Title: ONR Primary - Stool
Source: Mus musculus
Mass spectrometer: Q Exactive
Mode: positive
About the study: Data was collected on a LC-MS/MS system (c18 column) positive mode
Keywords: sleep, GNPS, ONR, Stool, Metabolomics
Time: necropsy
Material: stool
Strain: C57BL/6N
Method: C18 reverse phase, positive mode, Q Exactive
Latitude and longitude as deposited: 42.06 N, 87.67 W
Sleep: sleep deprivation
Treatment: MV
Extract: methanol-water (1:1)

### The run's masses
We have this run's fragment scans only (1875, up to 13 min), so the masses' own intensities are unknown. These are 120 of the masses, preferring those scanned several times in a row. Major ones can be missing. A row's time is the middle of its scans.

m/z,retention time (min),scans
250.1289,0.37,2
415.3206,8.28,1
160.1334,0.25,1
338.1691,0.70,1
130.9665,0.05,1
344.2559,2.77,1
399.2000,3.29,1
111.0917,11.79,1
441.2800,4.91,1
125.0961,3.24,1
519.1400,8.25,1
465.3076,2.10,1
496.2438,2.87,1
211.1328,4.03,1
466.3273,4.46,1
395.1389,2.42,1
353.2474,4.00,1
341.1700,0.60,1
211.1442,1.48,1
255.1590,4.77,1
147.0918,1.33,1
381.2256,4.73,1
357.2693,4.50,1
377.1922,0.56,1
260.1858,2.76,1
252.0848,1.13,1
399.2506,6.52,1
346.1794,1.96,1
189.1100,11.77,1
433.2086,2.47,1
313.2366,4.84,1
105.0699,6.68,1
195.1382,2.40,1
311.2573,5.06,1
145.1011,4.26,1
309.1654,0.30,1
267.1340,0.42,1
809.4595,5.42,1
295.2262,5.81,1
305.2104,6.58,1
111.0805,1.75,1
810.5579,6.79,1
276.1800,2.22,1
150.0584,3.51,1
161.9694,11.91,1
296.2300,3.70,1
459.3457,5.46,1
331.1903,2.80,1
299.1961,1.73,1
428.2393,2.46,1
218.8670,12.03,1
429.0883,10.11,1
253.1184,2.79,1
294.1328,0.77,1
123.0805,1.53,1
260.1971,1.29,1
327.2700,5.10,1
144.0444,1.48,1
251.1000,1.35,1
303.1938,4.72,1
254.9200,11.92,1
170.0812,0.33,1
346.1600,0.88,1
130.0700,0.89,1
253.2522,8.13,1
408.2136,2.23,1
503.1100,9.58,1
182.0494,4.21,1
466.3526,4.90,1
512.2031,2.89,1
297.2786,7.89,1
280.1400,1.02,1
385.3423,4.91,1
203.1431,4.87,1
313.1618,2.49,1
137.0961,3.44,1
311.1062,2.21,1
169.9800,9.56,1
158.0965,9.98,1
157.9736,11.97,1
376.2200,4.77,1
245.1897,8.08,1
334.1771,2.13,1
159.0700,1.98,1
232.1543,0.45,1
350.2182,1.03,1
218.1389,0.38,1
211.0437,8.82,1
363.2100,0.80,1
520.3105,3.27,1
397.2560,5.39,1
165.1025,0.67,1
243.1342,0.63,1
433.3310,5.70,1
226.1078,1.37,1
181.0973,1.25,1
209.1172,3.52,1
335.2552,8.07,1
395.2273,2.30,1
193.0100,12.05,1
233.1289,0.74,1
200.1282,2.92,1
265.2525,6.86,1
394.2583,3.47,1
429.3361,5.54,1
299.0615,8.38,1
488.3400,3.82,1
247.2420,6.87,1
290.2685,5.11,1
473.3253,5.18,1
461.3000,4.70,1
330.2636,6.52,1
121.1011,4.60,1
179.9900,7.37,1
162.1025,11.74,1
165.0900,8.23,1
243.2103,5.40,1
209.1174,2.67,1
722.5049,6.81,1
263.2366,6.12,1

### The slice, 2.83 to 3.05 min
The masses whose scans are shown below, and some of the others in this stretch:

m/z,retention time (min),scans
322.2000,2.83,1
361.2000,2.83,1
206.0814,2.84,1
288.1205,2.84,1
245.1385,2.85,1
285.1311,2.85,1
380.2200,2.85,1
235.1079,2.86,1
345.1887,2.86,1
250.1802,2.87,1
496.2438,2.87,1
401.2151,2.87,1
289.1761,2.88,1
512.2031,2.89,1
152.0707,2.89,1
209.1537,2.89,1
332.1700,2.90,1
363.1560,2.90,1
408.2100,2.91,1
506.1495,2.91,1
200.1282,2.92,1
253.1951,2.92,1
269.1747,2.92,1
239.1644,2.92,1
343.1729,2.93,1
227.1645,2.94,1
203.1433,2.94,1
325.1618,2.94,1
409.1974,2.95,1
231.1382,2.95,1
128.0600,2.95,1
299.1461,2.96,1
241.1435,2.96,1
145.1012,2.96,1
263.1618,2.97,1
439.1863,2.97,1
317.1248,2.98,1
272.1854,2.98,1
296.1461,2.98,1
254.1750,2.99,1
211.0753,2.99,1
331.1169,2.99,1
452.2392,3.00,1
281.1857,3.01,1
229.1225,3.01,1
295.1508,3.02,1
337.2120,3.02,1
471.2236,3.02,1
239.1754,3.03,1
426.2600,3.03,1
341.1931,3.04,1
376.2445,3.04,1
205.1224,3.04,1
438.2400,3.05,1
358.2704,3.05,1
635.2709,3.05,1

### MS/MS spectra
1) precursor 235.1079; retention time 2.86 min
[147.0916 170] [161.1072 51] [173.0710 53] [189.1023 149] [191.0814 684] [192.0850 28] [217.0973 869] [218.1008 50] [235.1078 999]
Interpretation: [M+H]+ of C12H14N2O3; best candidate, uncertain: 4-(2-hydroxyethyl)-6,7-dimethyl-1H-quinoxaline-2,3-dione, Cc1cc2[nH]c(=O)c(=O)n(CCO)c2cc1C. Estimated probability 0.56.
Fragment ions: m/z 147.0916 C9H11N2+ (C3H4O3 lost); m/z 161.1072 C10H13N2+ (C2H2O3 lost); m/z 173.0710 C10H9N2O+ (C2H6O2 lost); m/z 189.1023 C11H13N2O+ (CH2O2 lost); m/z 191.0814 C10H11N2O2+ (C2H4O lost); m/z 217.0973 C12H13N2O2+ (H2O lost); m/z 235.1078 precursor
Chance of each structure for C12H14N2O3 [M+H]+: 4-(2-hydroxyethyl)-6,7-dimethyl-1H-quinoxaline-2,3-dione, Cc1cc2[nH]c(=O)c(=O)n(CCO)c2cc1C (0.56); other (0.44)

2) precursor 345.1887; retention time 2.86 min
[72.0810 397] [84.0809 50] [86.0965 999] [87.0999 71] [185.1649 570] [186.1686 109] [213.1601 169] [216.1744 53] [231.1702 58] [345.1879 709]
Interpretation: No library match. No confident formula. By mass alone: 86.0965 C5H12N+, 84.0809 C5H10N+, 72.0810 C4H10N+.

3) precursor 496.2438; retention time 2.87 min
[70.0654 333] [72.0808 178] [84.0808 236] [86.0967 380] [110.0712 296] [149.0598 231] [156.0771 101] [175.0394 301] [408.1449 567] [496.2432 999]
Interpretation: Likely formula C27H33N3O6 ([M+H]+, ion C27H34N3O6+). This scan alone may not settle the call. Estimated probability 0.91.
Fragment ions: m/z 70.0654 C4H8N+; m/z 72.0808 C4H10N+; m/z 84.0808 C5H10N+; m/z 86.0967 C5H12N+; m/z 110.0712 C5H8N3+; m/z 149.0598 C9H9O2+; m/z 156.0771 C6H10N3O2+; m/z 175.0394 C10H7O3+; m/z 408.1449 C23H22NO6+ (C4H12N2 lost); m/z 496.2432 precursor
Chance of each structure for C27H33N3O6 [M+H]+: COc1ccc2cc1Oc1cc(cc(OC)c1O)C=CC(=O)NCCCCNCCCNC(=O)C=C2 (0.06); COc1cc2ccc1Oc1cc(cc(OC)c1O)C=CC(=O)NCCCCNCCCNC(=O)C=C2 (in silico) (0.04); COc1c2ccc(c1OC)Oc1cc(ccc1O)C=CC(=O)NCCCNCCCCNC(=O)C=C2 (0.03); other (0.87)

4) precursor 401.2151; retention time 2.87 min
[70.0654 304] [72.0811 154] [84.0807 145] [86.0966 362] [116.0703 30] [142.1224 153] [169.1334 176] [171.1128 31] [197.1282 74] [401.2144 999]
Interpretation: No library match. No confident formula. By mass alone: 171.1128 C8H15N2O2+, 116.0703 C5H10NO2+, 86.0966 C5H12N+, 84.0807 C5H10N+, 72.0811 C4H10N+, 70.0654 C4H8N+.

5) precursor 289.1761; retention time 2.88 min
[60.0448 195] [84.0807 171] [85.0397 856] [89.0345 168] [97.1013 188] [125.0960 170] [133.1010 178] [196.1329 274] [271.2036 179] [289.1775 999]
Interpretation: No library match. Tentative formulas, best first: C13H25N2O5+ 0.89. Top candidate: [M+H]+ of C13H24N2O5. Under C13H25N2O5+: assigned ions: 196.1329 C11H18NO2+, 133.1010 C10H13+, 125.0960 C8H13O+, 97.1013 C7H13+, 89.0345 C2H5N2O2+, 85.0397 C3H5N2O+, 84.0807 C5H10N+, 60.0448 C2H6NO+.

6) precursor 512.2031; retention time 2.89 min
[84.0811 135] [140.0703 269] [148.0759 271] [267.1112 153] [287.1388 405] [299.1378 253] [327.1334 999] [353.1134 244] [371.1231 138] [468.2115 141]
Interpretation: Ion formula probably C26H30N3O8+. Estimated probability 0.75.
Fragment ions: m/z 84.0811 C5H10N+; m/z 140.0703 C7H10NO2+; m/z 148.0759 C9H10NO+; m/z 267.1112 C13H17NO5+•; m/z 287.1388 C16H19N2O3+; m/z 299.1378 C17H19N2O3+; m/z 327.1334 C18H19N2O4+; m/z 353.1134 C19H17N2O5+; m/z 371.1231 C19H19N2O6+; m/z 468.2115 C25H30N3O6+ (CO2 lost)

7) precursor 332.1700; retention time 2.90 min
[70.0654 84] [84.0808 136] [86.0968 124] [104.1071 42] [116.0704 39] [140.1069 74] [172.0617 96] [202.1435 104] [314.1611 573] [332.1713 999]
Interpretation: Ion formula probably C15H26NO7+. This ion alone may not settle the call. Estimated probability 0.66.
Fragment ions: m/z 202.1435 C10H20NO3+; m/z 314.1611 C15H24NO6+ (H2O lost); m/z 332.1713 precursor

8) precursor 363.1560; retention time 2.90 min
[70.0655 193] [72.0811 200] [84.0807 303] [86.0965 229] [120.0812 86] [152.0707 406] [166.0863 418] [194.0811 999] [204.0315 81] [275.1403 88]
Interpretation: Likely formula C18H22N2O6 ([M+H]+, ion C18H23N2O6+). Estimated probability 0.93.
Fragment ions: m/z 70.0655 C4H8N+; m/z 72.0811 C4H10N+; m/z 84.0807 C5H10N+; m/z 86.0965 C5H12N+; m/z 120.0812 C8H10N+; m/z 152.0707 C8H10NO2+; m/z 166.0863 C9H12NO2+; m/z 194.0811 C10H12NO3+; m/z 275.1403 C15H19N2O3+ (C3H4O3 lost)

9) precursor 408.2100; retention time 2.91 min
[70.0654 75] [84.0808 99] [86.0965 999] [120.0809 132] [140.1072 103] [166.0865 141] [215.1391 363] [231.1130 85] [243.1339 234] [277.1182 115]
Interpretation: [M+H]+ of C20H29N3O6; a weak lead is Ile-Glu-Phe, CCC(C)C(N)C(=O)NC(CCC(=O)O)C(=O)NC(Cc1ccccc1)C(=O)O or something close to it. Estimated probability 0.53.
Fragment ions: m/z 70.0654 C4H8N+; m/z 84.0808 C5H10N+; m/z 86.0965 C5H12N+; m/z 120.0809 C8H10N+; m/z 140.1072 C8H14NO+; m/z 166.0865 C9H12NO2+; m/z 215.1391 C10H19N2O3+; m/z 231.1130 C13H15N2O2+; m/z 243.1339 C11H19N2O4+; m/z 277.1182 C14H17N2O4+
Chance of each structure for C20H29N3O6 [M+H]+: Ile-Glu-Phe, CCC(C)C(N)C(=O)NC(CCC(=O)O)C(=O)NC(Cc1ccccc1)C(=O)O (0.34); Leu-Glu-Phe, CC(C)CC(N)C(=O)NC(CCC(=O)O)C(=O)NC(Cc1ccccc1)C(=O)O (0.09); Glu-Ile-Phe, CCC(C)C(NC(=O)C(N)CCC(=O)O)C(=O)NC(Cc1ccccc1)C(=O)O (0.04); other (0.53)

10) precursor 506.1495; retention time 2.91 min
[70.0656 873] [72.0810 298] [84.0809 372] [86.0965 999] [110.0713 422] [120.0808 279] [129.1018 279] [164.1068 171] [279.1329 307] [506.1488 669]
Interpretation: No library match. No confident formula. By mass alone: 120.0808 C8H10N+, 110.0713 C5H8N3+, 86.0965 C5H12N+, 84.0809 C5H10N+, 72.0810 C4H10N+, 70.0656 C4H8N+.

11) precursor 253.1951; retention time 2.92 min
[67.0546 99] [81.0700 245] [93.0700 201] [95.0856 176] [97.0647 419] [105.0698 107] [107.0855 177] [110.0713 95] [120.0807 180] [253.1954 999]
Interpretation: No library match. No confident formula. By mass alone: 107.0855 C8H11+, 105.0698 C8H9+, 95.0856 C7H11+, 93.0700 C7H9+, 81.0700 C6H9+, 67.0546 C5H7+.

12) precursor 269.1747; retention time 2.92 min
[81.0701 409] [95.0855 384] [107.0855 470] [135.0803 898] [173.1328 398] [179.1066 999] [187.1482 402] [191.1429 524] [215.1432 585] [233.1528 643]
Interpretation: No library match. No confident formula. Losses from the precursor: 2 H2O to 233.1528, 3 H2O to 215.1432. By mass alone: 135.0803 C9H11O+, 107.0855 C8H11+, 95.0855 C7H11+, 81.0701 C6H9+.

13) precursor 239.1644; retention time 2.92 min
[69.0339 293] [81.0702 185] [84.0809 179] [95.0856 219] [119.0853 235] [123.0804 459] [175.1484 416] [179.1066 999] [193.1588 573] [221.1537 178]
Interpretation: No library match. No confident formula. Losses from the precursor: H2O to 221.1537, CH2O2 to 193.1588, CH2O2 + H2O to 175.1484. By mass alone: 123.0804 C8H11O+, 119.0853 C9H11+, 95.0856 C7H11+, 81.0702 C6H9+, 69.0339 C4H5O+.

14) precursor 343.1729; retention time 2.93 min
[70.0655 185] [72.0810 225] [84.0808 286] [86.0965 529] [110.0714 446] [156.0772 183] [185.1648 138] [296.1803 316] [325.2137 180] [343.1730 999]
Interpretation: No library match. No confident formula. By mass alone: 110.0714 C5H8N3+, 86.0965 C5H12N+, 84.0808 C5H10N+, 72.0810 C4H10N+, 70.0655 C4H8N+.

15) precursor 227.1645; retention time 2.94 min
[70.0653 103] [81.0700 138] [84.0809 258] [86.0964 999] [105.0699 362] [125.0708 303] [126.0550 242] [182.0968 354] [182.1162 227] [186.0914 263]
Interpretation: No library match. No confident formula. By mass alone: 81.0700 C6H9+.

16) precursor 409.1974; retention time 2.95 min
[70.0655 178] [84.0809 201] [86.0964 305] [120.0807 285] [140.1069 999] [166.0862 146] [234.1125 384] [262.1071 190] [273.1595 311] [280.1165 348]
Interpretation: Ion formula probably C20H29N2O7+. Estimated probability 0.51.
Fragment ions: m/z 70.0655 C4H8N+; m/z 84.0809 C5H10N+; m/z 86.0964 C5H12N+; m/z 120.0807 C8H10N+; m/z 140.1069 C8H14NO+; m/z 166.0862 C9H12NO2+; m/z 234.1125 C13H16NO3+; m/z 262.1071 C14H16NO4+; m/z 273.1595 C16H21N2O2+

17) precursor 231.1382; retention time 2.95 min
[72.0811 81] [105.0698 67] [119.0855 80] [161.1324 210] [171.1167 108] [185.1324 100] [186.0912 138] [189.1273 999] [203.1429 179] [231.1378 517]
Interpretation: Composition C15H19O2+; not identified further. Estimated probability 1.00.
Fragment ions: m/z 105.0698 C8H9+; m/z 119.0855 C9H11+; m/z 161.1324 C12H17+ (C3H2O2 lost); m/z 171.1167 C13H15+ (C2H4O2 lost); m/z 185.1324 C14H17+ (CH2O2 lost); m/z 189.1273 C13H17O+ (C2H2O lost); m/z 203.1429 C14H19O+ (CO lost); m/z 231.1378 precursor

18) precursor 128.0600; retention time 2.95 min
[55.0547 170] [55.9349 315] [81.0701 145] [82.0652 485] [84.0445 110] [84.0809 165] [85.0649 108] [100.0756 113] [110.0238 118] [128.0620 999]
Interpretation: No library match. No confident formula. By mass alone: 84.0445 C4H6NO+, 82.0652 C5H8N+, 55.0547 C4H7+.

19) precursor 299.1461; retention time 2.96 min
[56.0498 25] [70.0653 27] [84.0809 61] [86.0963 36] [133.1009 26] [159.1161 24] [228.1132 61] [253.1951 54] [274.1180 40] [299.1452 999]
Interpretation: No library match. No confident formula. By mass alone: 159.1161 C12H15+, 133.1009 C10H13+, 86.0963 C5H12N+, 84.0809 C5H10N+, 70.0653 C4H8N+, 56.0498 C3H6N+.

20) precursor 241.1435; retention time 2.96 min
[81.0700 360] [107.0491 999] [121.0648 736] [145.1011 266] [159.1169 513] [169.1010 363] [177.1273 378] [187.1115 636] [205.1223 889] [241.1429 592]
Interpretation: Likely formula C13H20O4 ([M+H]+, ion C13H21O4+). Estimated probability 0.80.
Fragment ions: m/z 81.0700 C6H9+; m/z 107.0491 C7H7O+; m/z 121.0648 C8H9O+; m/z 145.1011 C11H13+; m/z 159.1169 C12H15+; m/z 169.1010 C13H13+; m/z 177.1273 C12H17O+ (CH2O2 + H2O lost); m/z 187.1115 C13H15O+ (3 H2O lost); m/z 205.1223 C13H17O2+ (2 H2O lost); m/z 241.1429 precursor

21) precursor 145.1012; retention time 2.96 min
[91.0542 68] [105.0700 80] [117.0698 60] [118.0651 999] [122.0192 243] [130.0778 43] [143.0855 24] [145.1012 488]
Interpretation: Composition C11H13+; not identified further. This scan alone may not settle the call. Much of the strong signal is not assigned to this ion.

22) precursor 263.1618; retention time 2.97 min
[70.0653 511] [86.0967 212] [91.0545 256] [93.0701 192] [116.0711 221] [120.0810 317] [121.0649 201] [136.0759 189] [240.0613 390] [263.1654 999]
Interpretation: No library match. No confident formula. By mass alone: 116.0711 C5H10NO2+, 93.0701 C7H9+, 86.0967 C5H12N+, 70.0653 C4H8N+.

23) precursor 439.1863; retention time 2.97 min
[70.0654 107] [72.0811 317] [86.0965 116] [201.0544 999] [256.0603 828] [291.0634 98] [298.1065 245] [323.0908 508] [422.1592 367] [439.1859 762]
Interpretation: Likely formula C24H26N2O6 ([M+H]+, ion C24H27N2O6+). Estimated probability 0.87.
Fragment ions: m/z 70.0654 C4H8N+; m/z 72.0811 C4H10N+; m/z 86.0965 C5H12N+; m/z 201.0544 C12H9O3+; m/z 256.0603 C14H10NO4+; m/z 298.1065 C17H16NO4+; m/z 323.0908 C19H15O5+; m/z 422.1592 C24H24NO6+ (NH3 lost); m/z 439.1859 precursor

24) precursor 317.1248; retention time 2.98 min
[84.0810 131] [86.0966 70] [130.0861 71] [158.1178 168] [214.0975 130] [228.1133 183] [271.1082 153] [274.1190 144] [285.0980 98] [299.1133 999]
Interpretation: Ion formula probably C15H17N4O4+. This scan alone may not settle the call. Estimated probability 0.60.
Fragment ions: m/z 84.0810 C5H10N+; m/z 86.0966 C5H12N+; m/z 130.0861 C6H12NO2+; m/z 214.0975 C12H12N3O+; m/z 228.1133 C13H14N3O+ (C2H3NO3 lost); m/z 274.1190 C14H16N3O3+ (HNCO lost); m/z 285.0980 C14H13N4O3+ (CH4O lost); m/z 299.1133 C15H15N4O3+ (H2O lost)

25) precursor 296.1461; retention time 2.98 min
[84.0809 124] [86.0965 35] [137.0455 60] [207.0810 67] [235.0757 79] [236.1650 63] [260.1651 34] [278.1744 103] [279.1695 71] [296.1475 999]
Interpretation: Ion formula probably C19H22NS+. This scan alone may not settle the call.

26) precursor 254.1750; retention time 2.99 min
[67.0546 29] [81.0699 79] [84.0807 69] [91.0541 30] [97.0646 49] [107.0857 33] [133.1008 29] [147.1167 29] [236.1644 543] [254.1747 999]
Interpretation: Composition C14H24NO3+; not identified further. Estimated probability 0.99.
Fragment ions: m/z 67.0546 C5H7+; m/z 81.0699 C6H9+; m/z 84.0807 C5H10N+; m/z 91.0541 C7H7+; m/z 97.0646 C6H9O+; m/z 107.0857 C8H11+; m/z 133.1008 C10H13+; m/z 147.1167 C11H15+; m/z 236.1644 C14H22NO2+ (H2O lost); m/z 254.1747 precursor

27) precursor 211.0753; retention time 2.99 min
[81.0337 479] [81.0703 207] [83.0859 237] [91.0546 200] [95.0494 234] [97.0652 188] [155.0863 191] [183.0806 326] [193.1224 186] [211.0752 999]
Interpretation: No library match. No confident formula. Losses from the precursor: CO to 183.0806. By mass alone: 155.0863 C12H11+, 97.0652 C6H9O+, 91.0546 C7H7+, 83.0859 C6H11+, 81.0703 C6H9+.

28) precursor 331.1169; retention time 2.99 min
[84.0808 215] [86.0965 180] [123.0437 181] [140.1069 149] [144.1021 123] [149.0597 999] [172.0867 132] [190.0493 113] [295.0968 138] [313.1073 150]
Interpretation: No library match. No confident formula. Losses from the precursor: H2O to 313.1073, 2 H2O to 295.0968. By mass alone: 172.0867 C10H10N3+, 144.1021 C7H14NO2+, 140.1069 C8H14NO+, 86.0965 C5H12N+, 84.0808 C5H10N+.

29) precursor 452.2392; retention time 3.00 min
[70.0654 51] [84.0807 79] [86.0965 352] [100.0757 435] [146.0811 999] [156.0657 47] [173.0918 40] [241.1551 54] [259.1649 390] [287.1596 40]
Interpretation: Likely formula C22H33N3O7 ([M+H]+, ion C22H34N3O7+). Estimated probability 0.90. Likely class: Carboxylic acids and derivatives.
Fragment ions: m/z 70.0654 C4H8N+; m/z 84.0807 C5H10N+; m/z 86.0965 C5H12N+; m/z 100.0757 C5H10NO+; m/z 146.0811 C6H12NO3+; m/z 156.0657 C7H10NO3+; m/z 173.0918 C7H13N2O3+; m/z 241.1551 C12H21N2O3+; m/z 259.1649 C12H23N2O4+; m/z 287.1596 C13H23N2O5+

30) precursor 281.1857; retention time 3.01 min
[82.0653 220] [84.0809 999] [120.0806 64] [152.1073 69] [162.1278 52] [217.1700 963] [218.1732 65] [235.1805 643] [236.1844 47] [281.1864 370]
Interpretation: Ion formula probably C15H25N2O3+. Estimated probability 0.62.
Fragment ions: m/z 82.0653 C5H8N+; m/z 84.0809 C5H10N+; m/z 120.0806 C8H10N+; m/z 152.1073 C9H14NO+; m/z 162.1278 C11H16N+; m/z 217.1700 C14H21N2+ (CH2O2 + H2O lost); m/z 235.1805 C14H23N2O+ (CH2O2 lost); m/z 281.1864 precursor

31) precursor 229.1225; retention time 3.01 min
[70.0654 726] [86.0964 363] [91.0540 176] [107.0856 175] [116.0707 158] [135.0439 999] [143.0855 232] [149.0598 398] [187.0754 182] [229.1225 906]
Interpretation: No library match. No confident formula. Losses from the precursor: C3H6 to 187.0754. By mass alone: 143.0855 C11H11+, 107.0856 C8H11+, 91.0540 C7H7+, 86.0964 C5H12N+, 70.0654 C4H8N+.

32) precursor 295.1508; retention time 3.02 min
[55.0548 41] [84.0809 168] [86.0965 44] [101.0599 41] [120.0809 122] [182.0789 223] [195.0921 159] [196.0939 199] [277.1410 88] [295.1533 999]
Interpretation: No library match. No confident formula. Losses from the precursor: H2O to 277.1410. By mass alone: 101.0599 C5H9O2+, 86.0965 C5H12N+, 84.0809 C5H10N+, 55.0548 C4H7+.

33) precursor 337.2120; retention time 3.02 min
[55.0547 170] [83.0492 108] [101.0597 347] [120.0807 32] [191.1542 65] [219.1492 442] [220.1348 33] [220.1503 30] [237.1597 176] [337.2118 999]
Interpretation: Ion formula probably C18H29N2O4+. This scan alone may not settle the call. Estimated probability 0.72.
Fragment ions: m/z 55.0547 C4H7+; m/z 83.0492 C5H7O+; m/z 101.0597 C5H9O2+; m/z 120.0807 C8H10N+; m/z 191.1542 C12H19N2+; m/z 219.1492 C13H19N2O+; m/z 237.1597 C13H21N2O2+; m/z 337.2118 precursor

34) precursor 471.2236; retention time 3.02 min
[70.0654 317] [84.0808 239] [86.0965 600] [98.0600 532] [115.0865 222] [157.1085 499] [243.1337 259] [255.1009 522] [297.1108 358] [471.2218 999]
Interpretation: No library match. Tentative formulas, best first: C24H31N4O6+ 0.13. By mass alone: 157.1085 C6H13N4O+, 115.0865 C5H11N2O+, 98.0600 C5H8NO+, 86.0965 C5H12N+, 84.0808 C5H10N+, 70.0654 C4H8N+.

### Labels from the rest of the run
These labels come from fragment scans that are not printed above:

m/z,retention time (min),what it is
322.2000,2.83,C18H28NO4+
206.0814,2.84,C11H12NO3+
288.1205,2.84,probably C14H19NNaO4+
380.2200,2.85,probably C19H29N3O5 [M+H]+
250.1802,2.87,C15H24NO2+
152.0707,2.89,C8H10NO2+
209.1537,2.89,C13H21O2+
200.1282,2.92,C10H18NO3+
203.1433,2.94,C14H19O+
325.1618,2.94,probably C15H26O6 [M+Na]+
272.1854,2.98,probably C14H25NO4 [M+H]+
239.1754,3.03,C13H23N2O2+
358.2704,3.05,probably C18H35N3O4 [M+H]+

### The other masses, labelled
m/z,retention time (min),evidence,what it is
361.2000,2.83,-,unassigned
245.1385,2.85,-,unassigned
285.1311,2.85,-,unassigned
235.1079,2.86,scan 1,"tentatively 4-(2-hydroxyethyl)-6,7-dimethyl-1H-quinoxaline-2,3-dione, C12H14N2O3 [M+H]+"
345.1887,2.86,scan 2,unassigned
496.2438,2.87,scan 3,probably C27H33N3O6 [M+H]+
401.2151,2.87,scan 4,unassigned
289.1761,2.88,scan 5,unassigned
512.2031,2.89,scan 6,tentatively C26H30N3O8+
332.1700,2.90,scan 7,tentatively C15H26NO7+
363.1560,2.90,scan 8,probably C18H22N2O6 [M+H]+
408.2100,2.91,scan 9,"tentatively Ile-Glu-Phe or an isomer, C20H29N3O6 [M+H]+"
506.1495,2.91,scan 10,unassigned
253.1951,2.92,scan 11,unassigned
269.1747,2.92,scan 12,unassigned
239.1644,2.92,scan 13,unassigned
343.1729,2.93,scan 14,unassigned
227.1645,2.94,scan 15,unassigned
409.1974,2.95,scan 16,tentatively C20H29N2O7+
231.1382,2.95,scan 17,C15H19O2+
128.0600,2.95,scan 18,unassigned
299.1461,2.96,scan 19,unassigned
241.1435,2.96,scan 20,probably C13H20O4 [M+H]+
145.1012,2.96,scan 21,probably C11H13+ (the spectrum may be mixed)
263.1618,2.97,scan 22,unassigned
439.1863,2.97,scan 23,probably C24H26N2O6 [M+H]+
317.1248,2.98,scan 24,tentatively C15H17N4O4+
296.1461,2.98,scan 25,tentatively C19H22NS+
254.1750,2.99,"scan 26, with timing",probably [M+H-H2O]+ of the molecule that gives 272.1854 (C14H25NO4)
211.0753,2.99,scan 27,unassigned
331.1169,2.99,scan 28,unassigned
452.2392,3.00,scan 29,probably C22H33N3O7 [M+H]+
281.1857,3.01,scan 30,tentatively C15H25N2O3+
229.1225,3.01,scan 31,unassigned
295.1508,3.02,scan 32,unassigned
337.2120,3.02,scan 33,tentatively C18H29N2O4+
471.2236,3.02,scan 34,unassigned
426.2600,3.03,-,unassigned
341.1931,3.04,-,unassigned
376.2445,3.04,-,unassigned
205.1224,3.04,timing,probably [M+H-2H2O]+ of the molecule that gives 241.1435 (C13H20O4)
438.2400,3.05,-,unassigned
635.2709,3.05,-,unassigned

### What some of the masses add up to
- At 2.96 min, 2 masses probably come from one molecule, C13H20O4: 241.1435 [M+H]+ and 205.1224 [M+H-2H2O]+.
- At 2.98 min, 2 masses probably come from one molecule, C14H25NO4: 272.1854 [M+H]+ and 254.1750 [M+H-H2O]+.